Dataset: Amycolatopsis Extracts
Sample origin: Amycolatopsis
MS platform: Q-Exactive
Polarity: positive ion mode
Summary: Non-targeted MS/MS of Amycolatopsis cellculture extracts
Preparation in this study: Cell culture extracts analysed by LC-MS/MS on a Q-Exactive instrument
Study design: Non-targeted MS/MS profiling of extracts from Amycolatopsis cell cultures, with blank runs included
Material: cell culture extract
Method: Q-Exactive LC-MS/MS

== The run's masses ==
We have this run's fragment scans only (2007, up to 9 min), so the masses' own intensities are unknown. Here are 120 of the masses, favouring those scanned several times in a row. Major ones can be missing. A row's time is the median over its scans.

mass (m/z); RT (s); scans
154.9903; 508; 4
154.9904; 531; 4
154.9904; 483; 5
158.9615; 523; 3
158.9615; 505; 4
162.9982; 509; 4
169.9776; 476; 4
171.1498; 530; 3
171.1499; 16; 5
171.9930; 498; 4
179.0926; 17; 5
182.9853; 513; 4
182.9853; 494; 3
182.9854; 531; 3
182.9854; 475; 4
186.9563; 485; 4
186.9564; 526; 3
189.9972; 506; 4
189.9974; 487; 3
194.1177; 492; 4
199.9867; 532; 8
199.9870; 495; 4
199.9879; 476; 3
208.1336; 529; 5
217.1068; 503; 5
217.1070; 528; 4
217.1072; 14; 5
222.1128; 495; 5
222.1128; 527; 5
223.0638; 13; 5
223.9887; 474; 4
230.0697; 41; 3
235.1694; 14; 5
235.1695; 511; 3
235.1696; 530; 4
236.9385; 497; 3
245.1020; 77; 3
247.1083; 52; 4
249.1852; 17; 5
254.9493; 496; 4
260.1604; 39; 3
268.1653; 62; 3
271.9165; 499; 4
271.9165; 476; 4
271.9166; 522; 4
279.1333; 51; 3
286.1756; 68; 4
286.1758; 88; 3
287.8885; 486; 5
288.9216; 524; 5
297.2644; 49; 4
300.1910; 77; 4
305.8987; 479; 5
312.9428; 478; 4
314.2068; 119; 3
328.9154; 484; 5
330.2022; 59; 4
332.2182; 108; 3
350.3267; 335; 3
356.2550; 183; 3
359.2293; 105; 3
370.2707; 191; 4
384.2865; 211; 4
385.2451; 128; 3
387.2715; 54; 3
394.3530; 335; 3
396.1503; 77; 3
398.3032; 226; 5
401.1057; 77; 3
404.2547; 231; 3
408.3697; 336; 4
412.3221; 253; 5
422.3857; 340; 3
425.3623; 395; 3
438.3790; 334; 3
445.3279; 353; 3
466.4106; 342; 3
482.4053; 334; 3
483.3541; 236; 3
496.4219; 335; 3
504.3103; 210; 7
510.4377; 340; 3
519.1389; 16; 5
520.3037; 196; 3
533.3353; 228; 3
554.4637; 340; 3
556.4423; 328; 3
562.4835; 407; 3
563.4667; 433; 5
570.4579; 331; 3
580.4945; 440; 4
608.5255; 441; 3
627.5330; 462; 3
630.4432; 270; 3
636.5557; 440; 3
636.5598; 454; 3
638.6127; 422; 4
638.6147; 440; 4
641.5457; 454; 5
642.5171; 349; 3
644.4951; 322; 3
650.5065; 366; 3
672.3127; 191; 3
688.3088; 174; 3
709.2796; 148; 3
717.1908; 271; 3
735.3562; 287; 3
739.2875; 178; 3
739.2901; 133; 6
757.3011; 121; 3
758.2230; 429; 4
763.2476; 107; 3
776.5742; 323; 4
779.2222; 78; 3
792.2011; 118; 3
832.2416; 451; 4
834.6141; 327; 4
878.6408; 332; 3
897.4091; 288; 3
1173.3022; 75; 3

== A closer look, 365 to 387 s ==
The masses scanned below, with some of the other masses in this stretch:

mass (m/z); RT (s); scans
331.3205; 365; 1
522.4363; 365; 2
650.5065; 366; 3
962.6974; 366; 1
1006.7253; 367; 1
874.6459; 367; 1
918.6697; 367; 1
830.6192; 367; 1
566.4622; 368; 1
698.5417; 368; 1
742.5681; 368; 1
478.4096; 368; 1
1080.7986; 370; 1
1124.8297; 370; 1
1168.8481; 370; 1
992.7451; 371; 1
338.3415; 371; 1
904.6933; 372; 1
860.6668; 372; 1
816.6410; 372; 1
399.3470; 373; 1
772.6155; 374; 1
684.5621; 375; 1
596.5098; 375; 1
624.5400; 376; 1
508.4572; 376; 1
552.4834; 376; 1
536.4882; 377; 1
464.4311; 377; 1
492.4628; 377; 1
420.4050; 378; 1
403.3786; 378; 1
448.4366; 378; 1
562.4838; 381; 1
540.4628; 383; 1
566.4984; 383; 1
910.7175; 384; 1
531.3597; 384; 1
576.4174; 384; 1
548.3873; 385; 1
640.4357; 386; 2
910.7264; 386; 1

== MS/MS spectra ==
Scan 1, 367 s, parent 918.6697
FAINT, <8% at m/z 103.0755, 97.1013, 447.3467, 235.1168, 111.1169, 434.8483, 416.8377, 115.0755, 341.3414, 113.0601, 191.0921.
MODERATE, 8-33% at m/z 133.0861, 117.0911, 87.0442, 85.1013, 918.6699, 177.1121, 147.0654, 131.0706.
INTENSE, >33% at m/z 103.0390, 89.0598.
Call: Likely formula C46H92O16 ([M+NH4]+, ion C46H96NO16+).
Peak assignments: 85.1013 = C6H13+; 87.0442 = C4H7O2+; 89.0598 = C4H9O2+; 97.1013 = C7H13+; 103.0390 = C4H7O3+; 103.0755 = C5H11O2+; 111.1169 = C8H15+; 117.0911 = C6H13O2+; 131.0706 = C6H11O3+; 133.0861 = C6H13O3+; 147.0654 = C6H11O4+; 177.1121 = C8H17O4+; 235.1168 = C10H19O6+; 447.3467 = C28H47O4+; 918.6699 = C46H96NO16+ (precursor)
Candidates for C46H92O16 [M+NH4]+, with the chance of each: CCCCCCCCCCCCCCCCCCOCCOCCOCCOCCOCCOCCOCCOCCOCCOCCOCCOCCOCCOCC(=O)O (in silico) 0.13; none of these 0.87

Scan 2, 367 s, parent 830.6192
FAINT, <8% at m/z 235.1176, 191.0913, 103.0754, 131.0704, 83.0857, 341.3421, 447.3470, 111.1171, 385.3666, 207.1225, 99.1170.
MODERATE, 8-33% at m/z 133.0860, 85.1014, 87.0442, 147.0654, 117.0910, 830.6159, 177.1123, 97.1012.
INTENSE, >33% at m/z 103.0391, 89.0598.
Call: Tentatively CCCCCCCCCCCCCCCCCCOCCOCCOCCOCCOCCOCCOCCOCCOCCOCCOCCOCC(=O)O or a related isomer (C42H84O14, [M+NH4]+). Likely class: Carboxylic acids and derivatives.
Peak assignments: 83.0857 = C6H11+; 85.1014 = C6H13+; 87.0442 = C4H7O2+; 89.0598 = C4H9O2+; 97.1012 = C7H13+; 103.0391 = C4H7O3+; 103.0754 = C5H11O2+; 111.1171 = C8H15+; 117.0910 = C6H13O2+; 131.0704 = C6H11O3+; 133.0860 = C6H13O3+; 147.0654 = C6H11O4+; 177.1123 = C8H17O4+; 191.0913 = C8H15O5+; 235.1176 = C10H19O6+; 341.3421 = C22H45O2+; 447.3470 = C28H47O4+; 830.6159 = C42H88NO14+ (precursor)
Candidates for C42H84O14 [M+NH4]+, with the chance of each: CCCCCCCCCCCCCCCCCCOCCOCCOCCOCCOCCOCCOCCOCCOCCOCCOCCOCC(=O)O 0.41; none of these 0.59

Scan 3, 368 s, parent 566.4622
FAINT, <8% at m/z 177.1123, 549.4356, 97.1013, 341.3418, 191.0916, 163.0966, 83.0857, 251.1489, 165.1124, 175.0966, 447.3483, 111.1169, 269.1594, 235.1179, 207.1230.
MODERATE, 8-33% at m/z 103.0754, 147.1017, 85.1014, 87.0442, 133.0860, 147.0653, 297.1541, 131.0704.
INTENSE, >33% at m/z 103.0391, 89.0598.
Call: Likely formula C30H60O8 ([M+NH4]+, ion C30H64NO8+).
Peak assignments: 83.0857 = C6H11+; 85.1014 = C6H13+; 87.0442 = C4H7O2+; 97.1013 = C7H13+; 103.0391 = C4H7O3+; 103.0754 = C5H11O2+; 131.0704 = C6H11O3+; 147.0653 = C6H11O4+; 147.1017 = C7H15O3+; 163.0966 = C7H15O4+; 165.1124 = C7H17O4+; 175.0966 = C8H15O4+; 191.0916 = C8H15O5+; 251.1489 = C11H23O6+; 297.1541 = C12H25O8+; 341.3418 = C22H45O2+; 549.4356 = C30H61O8+ loss of NH3
Candidates for C30H60O8 [M+NH4]+, with the chance of each: CCCCCCCCCCCCCCCCCCOCCOCCOCCOCCOCCOCC(=O)O 0.44; CC(C)CCCCCCCCCCCCCCCOCCOCCOCCOCCOCCOCC(=O)O 0.09; none of these 0.47

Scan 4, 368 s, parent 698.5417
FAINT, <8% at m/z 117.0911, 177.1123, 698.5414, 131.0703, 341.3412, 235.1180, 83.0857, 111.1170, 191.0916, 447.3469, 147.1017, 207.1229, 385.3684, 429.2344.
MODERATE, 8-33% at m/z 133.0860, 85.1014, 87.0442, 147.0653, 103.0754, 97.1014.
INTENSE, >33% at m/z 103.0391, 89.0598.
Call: Likely formula C36H72O11 ([M+NH4]+, ion C36H76NO11+). Likely class: Carboxylic acids and derivatives.
Peak assignments: 83.0857 = C6H11+; 85.1014 = C6H13+; 87.0442 = C4H7O2+; 89.0598 = C4H9O2+; 97.1014 = C7H13+; 103.0391 = C4H7O3+; 103.0754 = C5H11O2+; 111.1170 = C8H15+; 117.0911 = C6H13O2+; 131.0703 = C6H11O3+; 133.0860 = C6H13O3+; 147.0653 = C6H11O4+; 177.1123 = C8H17O4+; 191.0916 = C8H15O5+; 235.1180 = C10H19O6+; 341.3412 = C22H45O2+; 698.5414 = C36H76NO11+ (precursor)
Candidates for C36H72O11 [M+NH4]+, with the chance of each: CCCCCCCCCCCCCCCCCCOCCOCCOCCOCCOCCOCCOCCOCCOCC(=O)O 0.49; none of these 0.51

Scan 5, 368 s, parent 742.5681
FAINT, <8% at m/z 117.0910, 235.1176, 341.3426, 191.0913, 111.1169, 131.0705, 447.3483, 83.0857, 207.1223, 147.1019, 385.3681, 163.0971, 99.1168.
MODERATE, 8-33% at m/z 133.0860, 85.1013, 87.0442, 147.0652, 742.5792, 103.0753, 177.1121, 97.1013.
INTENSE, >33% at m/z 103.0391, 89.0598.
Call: Tentatively CCCCCCCCCCCCCCCCCCOCCOCCOCCOCCOCCOCCOCCOCCOCCOCC(=O)O or a related isomer (C38H76O12, [M+NH4]+). Likely class: Carboxylic acids and derivatives.
Peak assignments: 83.0857 = C6H11+; 85.1013 = C6H13+; 87.0442 = C4H7O2+; 89.0598 = C4H9O2+; 97.1013 = C7H13+; 103.0391 = C4H7O3+; 103.0753 = C5H11O2+; 111.1169 = C8H15+; 117.0910 = C6H13O2+; 131.0705 = C6H11O3+; 133.0860 = C6H13O3+; 147.0652 = C6H11O4+; 177.1121 = C8H17O4+; 191.0913 = C8H15O5+; 207.1223 = C9H19O5+; 235.1176 = C10H19O6+; 341.3426 = C22H45O2+

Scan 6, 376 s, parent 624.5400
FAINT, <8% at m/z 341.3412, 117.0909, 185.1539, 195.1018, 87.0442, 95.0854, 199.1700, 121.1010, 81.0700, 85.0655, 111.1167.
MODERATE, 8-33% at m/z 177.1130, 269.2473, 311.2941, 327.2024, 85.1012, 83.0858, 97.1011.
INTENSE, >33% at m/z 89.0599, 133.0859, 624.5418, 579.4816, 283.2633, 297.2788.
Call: Tentative composition C34H74NO8+.
Peak assignments: 83.0858 = C6H11+; 85.1012 = C6H13+; 87.0442 = C4H7O2+; 95.0854 = C7H11+; 97.1011 = C7H13+; 117.0909 = C6H13O2+; 185.1539 = C11H21O2+; 195.1018 = C11H15O3+; 269.2473 = C17H33O2+; 283.2633 = C18H35O2+; 297.2788 = C19H37O2+; 311.2941 = C20H39O2+; 327.2024 = C14H31O8+; 341.3412 = C22H45O2+; 579.4816 = C32H67O8+ loss of C2H7N; 624.5418 = C34H74NO8+ (precursor)
Candidates for C34H70O8 [M+NH4]+, with the chance of each: CCCCCCCCCCCCCCCCCCCCOCCOCCOCCOCCOCCOCCOCCO (in silico) 0.13; none of these 0.87

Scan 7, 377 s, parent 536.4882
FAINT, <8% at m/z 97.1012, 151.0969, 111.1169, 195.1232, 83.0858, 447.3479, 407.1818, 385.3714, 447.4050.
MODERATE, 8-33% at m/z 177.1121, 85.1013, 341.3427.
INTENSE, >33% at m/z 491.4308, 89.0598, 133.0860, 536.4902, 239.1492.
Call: Likely formula C30H62O6 ([M+NH4]+, ion C30H66NO6+).
Peak assignments: 83.0858 = C6H11+; 85.1013 = C6H13+; 97.1012 = C7H13+; 111.1169 = C8H15+; 151.0969 = C6H15O4+; 195.1232 = C8H19O5+; 239.1492 = C10H23O6+; 491.4308 = C28H59O6+ loss of C2H7N; 536.4902 = C30H66NO6+ (precursor)
Candidates for C30H62O6 [M+NH4]+, with the chance of each: CCCCCCCCCCCCCCCCCCCCOCCOCCOCCOCCOCCO (in silico) 0.15; none of these 0.85

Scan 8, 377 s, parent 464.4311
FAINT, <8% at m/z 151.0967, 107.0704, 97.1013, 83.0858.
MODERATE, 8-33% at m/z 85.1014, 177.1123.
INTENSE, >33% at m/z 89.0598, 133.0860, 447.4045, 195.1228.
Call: Tentatively 2-[2-[2-(2-octadecoxyethoxy)ethoxy]ethoxy]ethanol, CCCCCCCCCCCCCCCCCCOCCOCCOCCOCCO or a related isomer (C26H54O5, [M+NH4]+). Likely class: Organooxygen compounds.
Peak assignments: 85.1014 = C6H13+; 97.1013 = C7H13+; 107.0704 = C4H11O3+; 151.0967 = C6H15O4+; 195.1228 = C8H19O5+; 447.4045 = C26H55O5+ loss of NH3

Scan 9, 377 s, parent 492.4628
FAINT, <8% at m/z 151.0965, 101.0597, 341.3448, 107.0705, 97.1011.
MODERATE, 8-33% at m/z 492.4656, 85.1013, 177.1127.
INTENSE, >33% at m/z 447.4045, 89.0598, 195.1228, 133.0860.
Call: Tentatively 2-[2-[2-(2-icosoxyethoxy)ethoxy]ethoxy]ethanol, CCCCCCCCCCCCCCCCCCCCOCCOCCOCCOCCO or a related isomer (C28H58O5, [M+NH4]+).
Peak assignments: 85.1013 = C6H13+; 101.0597 = C5H9O2+; 151.0965 = C6H15O4+; 195.1228 = C8H19O5+; 447.4045 = C26H55O5+ loss of C2H7N; 492.4656 = C28H62NO5+ (precursor)

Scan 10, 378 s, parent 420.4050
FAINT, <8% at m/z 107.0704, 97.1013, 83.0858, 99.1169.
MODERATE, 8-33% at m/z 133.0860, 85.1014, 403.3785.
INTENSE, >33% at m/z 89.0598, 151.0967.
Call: Tentatively 2-[2-(2-octadecoxyethoxy)ethoxy]ethanol, CCCCCCCCCCCCCCCCCCOCCOCCOCCO or a related isomer (C24H50O4, [M+NH4]+). Likely class: Organooxygen compounds.
Peak assignments: 85.1014 = C6H13+; 97.1013 = C7H13+; 107.0704 = C4H11O3+; 151.0967 = C6H15O4+; 403.3785 = C24H51O4+ loss of NH3

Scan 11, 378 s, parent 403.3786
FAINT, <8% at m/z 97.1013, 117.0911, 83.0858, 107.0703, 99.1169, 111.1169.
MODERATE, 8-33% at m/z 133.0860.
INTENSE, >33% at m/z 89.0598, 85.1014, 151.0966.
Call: Comes out with scan 10, and the two masses fit one molecule, C24H50O4, as [M+NH4]+ there and [M+H]+ here. Tentatively 2-[2-(2-octadecoxyethoxy)ethoxy]ethanol, CCCCCCCCCCCCCCCCCCOCCOCCOCCO or a related isomer (C24H50O4, [M+H]+). Likely class: Organooxygen compounds.
Peak assignments: 83.0858 = C6H11+; 85.1014 = C6H13+; 97.1013 = C7H13+; 99.1169 = C7H15+; 107.0703 = C4H11O3+; 117.0911 = C6H13O2+; 151.0966 = C6H15O4+

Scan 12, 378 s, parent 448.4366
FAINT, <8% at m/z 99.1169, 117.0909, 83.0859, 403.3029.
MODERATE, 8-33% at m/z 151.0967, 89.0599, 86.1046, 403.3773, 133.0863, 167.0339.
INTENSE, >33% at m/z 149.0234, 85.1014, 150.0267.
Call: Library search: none. No confident formula. Mass differences fit C2H7N to 403.3773. Low-mass fragments fit 133.0863 C6H13O3+, 99.1169 C7H15+, 89.0599 C4H9O2+, 85.1014 C6H13+. Commonly read as 89.0599 (polyethylene glycol unit), though other structures fit.

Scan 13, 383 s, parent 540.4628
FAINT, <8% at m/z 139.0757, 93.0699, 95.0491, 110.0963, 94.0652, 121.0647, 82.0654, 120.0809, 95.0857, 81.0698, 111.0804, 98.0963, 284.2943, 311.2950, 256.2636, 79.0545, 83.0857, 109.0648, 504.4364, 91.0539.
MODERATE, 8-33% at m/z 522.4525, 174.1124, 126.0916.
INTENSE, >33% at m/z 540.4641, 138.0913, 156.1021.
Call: Likely the lipid Cer 32:2;O4 (C32H61NO5, [M+H]+).
Peak assignments: 81.0698 = C6H9+; 82.0654 = C5H8N+; 93.0699 = C7H9+; 94.0652 = C6H8N+; 95.0491 = C6H7O+; 95.0857 = C7H11+; 98.0963 = C6H12N+; 110.0963 = C7H12N+; 111.0804 = C7H11O+; 120.0809 = C8H10N+; 121.0647 = C8H9O+; 126.0916 = C7H12NO+; 138.0913 = C8H12NO+; 139.0757 = C8H11O2+; 156.1021 = C8H14NO2+; 174.1124 = C8H16NO3+; 284.2943 = C18H38NO+; 522.4525 = C32H60NO4+ loss of H2O; 540.4641 = C32H62NO5+ (precursor)

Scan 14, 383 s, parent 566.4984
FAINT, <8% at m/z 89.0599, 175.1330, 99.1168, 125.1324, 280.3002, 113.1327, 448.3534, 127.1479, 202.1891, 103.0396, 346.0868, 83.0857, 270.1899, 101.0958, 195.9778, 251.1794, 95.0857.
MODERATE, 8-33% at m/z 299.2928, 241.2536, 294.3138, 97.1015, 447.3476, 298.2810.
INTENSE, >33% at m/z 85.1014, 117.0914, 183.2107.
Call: Likely formula C31H64O7 ([M+NH4]+, ion C31H68NO7+).
Peak assignments: 83.0857 = C6H11+; 85.1014 = C6H13+; 95.0857 = C7H11+; 97.1015 = C7H13+; 99.1168 = C7H15+; 101.0958 = C6H13O+; 103.0396 = C4H7O3+; 113.1327 = C8H17+; 117.0914 = C6H13O2+; 125.1324 = C9H17+; 127.1479 = C9H19+; 175.1330 = C9H19O3+; 183.2107 = C13H27+; 241.2536 = C16H33O+; 280.3002 = C19H38N+

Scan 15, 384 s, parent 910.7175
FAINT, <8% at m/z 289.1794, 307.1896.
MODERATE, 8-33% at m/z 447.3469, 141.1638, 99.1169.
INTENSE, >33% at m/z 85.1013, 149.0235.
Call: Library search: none. No confident formula. Low-mass fragments fit 141.1638 C10H21+, 99.1169 C7H15+, 85.1013 C6H13+.

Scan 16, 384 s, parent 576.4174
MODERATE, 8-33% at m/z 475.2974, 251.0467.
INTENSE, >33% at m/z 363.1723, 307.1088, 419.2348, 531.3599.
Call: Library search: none. Tentative formulas, best first: C34H59NO4P+ 0.32. Mass differences fit C2H7N to 531.3599.

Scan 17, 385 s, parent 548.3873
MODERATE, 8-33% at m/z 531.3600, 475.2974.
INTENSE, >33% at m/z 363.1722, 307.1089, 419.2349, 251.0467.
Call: Likely formula C32H51O4P ([M+NH4]+, ion C32H55NO4P+).
Peak assignments: 251.0467 = C12H12O4P+; 307.1089 = C16H20O4P+; 363.1722 = C20H28O4P+ loss of C12H27N; 419.2349 = C24H36O4P+ loss of C8H19N; 475.2974 = C28H44O4P+ loss of C4H11N; 531.3600 = C32H52O4P+ loss of NH3
Candidates for C32H51O4P [M+NH4]+, with the chance of each: CCCCOP(=O)(Oc1ccc(C(C)(C)C)cc1C(C)(C)C)Oc1ccc(C(C)(C)C)cc1C(C)(C)C (in silico) 0.13; none of these 0.87

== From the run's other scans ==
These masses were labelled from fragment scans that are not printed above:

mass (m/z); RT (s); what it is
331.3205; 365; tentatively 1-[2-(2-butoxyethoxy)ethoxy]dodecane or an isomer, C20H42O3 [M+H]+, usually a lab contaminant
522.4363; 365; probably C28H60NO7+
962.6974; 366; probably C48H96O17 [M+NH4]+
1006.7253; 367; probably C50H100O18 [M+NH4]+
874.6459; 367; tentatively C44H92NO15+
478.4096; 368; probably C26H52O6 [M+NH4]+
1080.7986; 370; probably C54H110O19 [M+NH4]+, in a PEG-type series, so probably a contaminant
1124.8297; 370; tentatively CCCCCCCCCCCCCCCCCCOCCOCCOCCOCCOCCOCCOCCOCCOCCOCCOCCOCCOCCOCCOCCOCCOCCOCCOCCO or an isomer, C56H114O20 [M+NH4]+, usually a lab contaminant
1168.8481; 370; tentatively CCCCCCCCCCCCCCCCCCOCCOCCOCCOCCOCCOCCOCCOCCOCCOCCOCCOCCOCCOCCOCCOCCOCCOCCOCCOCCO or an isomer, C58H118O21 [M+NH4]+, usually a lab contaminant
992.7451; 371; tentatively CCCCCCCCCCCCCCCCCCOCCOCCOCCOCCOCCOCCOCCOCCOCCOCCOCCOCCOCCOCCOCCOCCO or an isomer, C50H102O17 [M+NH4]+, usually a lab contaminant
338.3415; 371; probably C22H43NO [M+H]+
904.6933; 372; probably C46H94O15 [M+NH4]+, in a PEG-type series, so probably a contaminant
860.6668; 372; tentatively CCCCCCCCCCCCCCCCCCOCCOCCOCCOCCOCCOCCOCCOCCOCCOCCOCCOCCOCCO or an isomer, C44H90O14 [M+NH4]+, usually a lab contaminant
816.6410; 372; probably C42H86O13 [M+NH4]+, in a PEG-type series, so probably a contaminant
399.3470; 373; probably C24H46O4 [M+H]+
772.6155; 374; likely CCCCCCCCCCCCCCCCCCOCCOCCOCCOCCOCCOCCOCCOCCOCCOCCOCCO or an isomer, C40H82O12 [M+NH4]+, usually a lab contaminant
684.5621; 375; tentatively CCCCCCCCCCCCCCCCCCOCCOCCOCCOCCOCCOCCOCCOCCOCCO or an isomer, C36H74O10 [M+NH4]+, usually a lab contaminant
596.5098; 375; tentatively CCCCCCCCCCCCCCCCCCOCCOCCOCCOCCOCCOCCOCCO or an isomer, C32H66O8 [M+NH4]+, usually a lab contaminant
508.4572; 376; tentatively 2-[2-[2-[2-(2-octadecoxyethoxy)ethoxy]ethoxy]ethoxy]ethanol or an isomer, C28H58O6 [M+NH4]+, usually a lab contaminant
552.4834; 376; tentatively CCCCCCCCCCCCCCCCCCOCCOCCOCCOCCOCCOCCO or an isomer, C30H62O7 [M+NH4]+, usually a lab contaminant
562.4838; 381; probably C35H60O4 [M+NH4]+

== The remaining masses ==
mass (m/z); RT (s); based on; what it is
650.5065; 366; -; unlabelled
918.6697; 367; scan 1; probably C46H92O16 [M+NH4]+
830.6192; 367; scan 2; tentatively CCCCCCCCCCCCCCCCCCOCCOCCOCCOCCOCCOCCOCCOCCOCCOCCOCCOCC(=O)O or an isomer, C42H84O14 [M+NH4]+, usually a lab contaminant
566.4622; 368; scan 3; probably C30H60O8 [M+NH4]+
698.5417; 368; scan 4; probably C36H72O11 [M+NH4]+
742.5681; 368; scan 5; tentatively CCCCCCCCCCCCCCCCCCOCCOCCOCCOCCOCCOCCOCCOCCOCCOCC(=O)O or an isomer, C38H76O12 [M+NH4]+, usually a lab contaminant
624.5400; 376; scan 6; tentatively C34H74NO8+
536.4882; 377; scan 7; probably C30H62O6 [M+NH4]+
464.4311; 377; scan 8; tentatively 2-[2-[2-(2-octadecoxyethoxy)ethoxy]ethoxy]ethanol or an isomer, C26H54O5 [M+NH4]+, usually a lab contaminant
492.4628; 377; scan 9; tentatively 2-[2-[2-(2-icosoxyethoxy)ethoxy]ethoxy]ethanol or an isomer, C28H58O5 [M+NH4]+, usually a lab contaminant
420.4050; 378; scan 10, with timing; probably [M+NH4]+ of the molecule that gives 403.3786 (tentatively 2-[2-(2-octadecoxyethoxy)ethoxy]ethanol or an isomer), usually a lab contaminant
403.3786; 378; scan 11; tentatively 2-[2-(2-octadecoxyethoxy)ethoxy]ethanol or an isomer, C24H50O4 [M+H]+, usually a lab contaminant
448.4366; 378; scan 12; unlabelled
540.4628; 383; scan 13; likely Cer 32:2;O4, C32H61NO5 [M+H]+
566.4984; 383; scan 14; probably C31H64O7 [M+NH4]+
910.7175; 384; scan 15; unlabelled
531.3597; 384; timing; probably [M+H]+ of the molecule that gives 548.3873 (C32H51O4P)
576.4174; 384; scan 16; unlabelled
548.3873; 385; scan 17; probably C32H51O4P [M+NH4]+
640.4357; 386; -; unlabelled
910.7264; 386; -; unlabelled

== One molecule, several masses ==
- At 378 s, 2 masses probably come from one molecule, tentatively 2-[2-(2-octadecoxyethoxy)ethoxy]ethanol or an isomer (C24H50O4), usually a lab contaminant: 403.3786 [M+H]+ and 420.4050 [M+NH4]+.
- At 385 s, 2 masses probably come from one molecule, C32H51O4P: 548.3873 [M+NH4]+ and 531.3597 [M+H]+.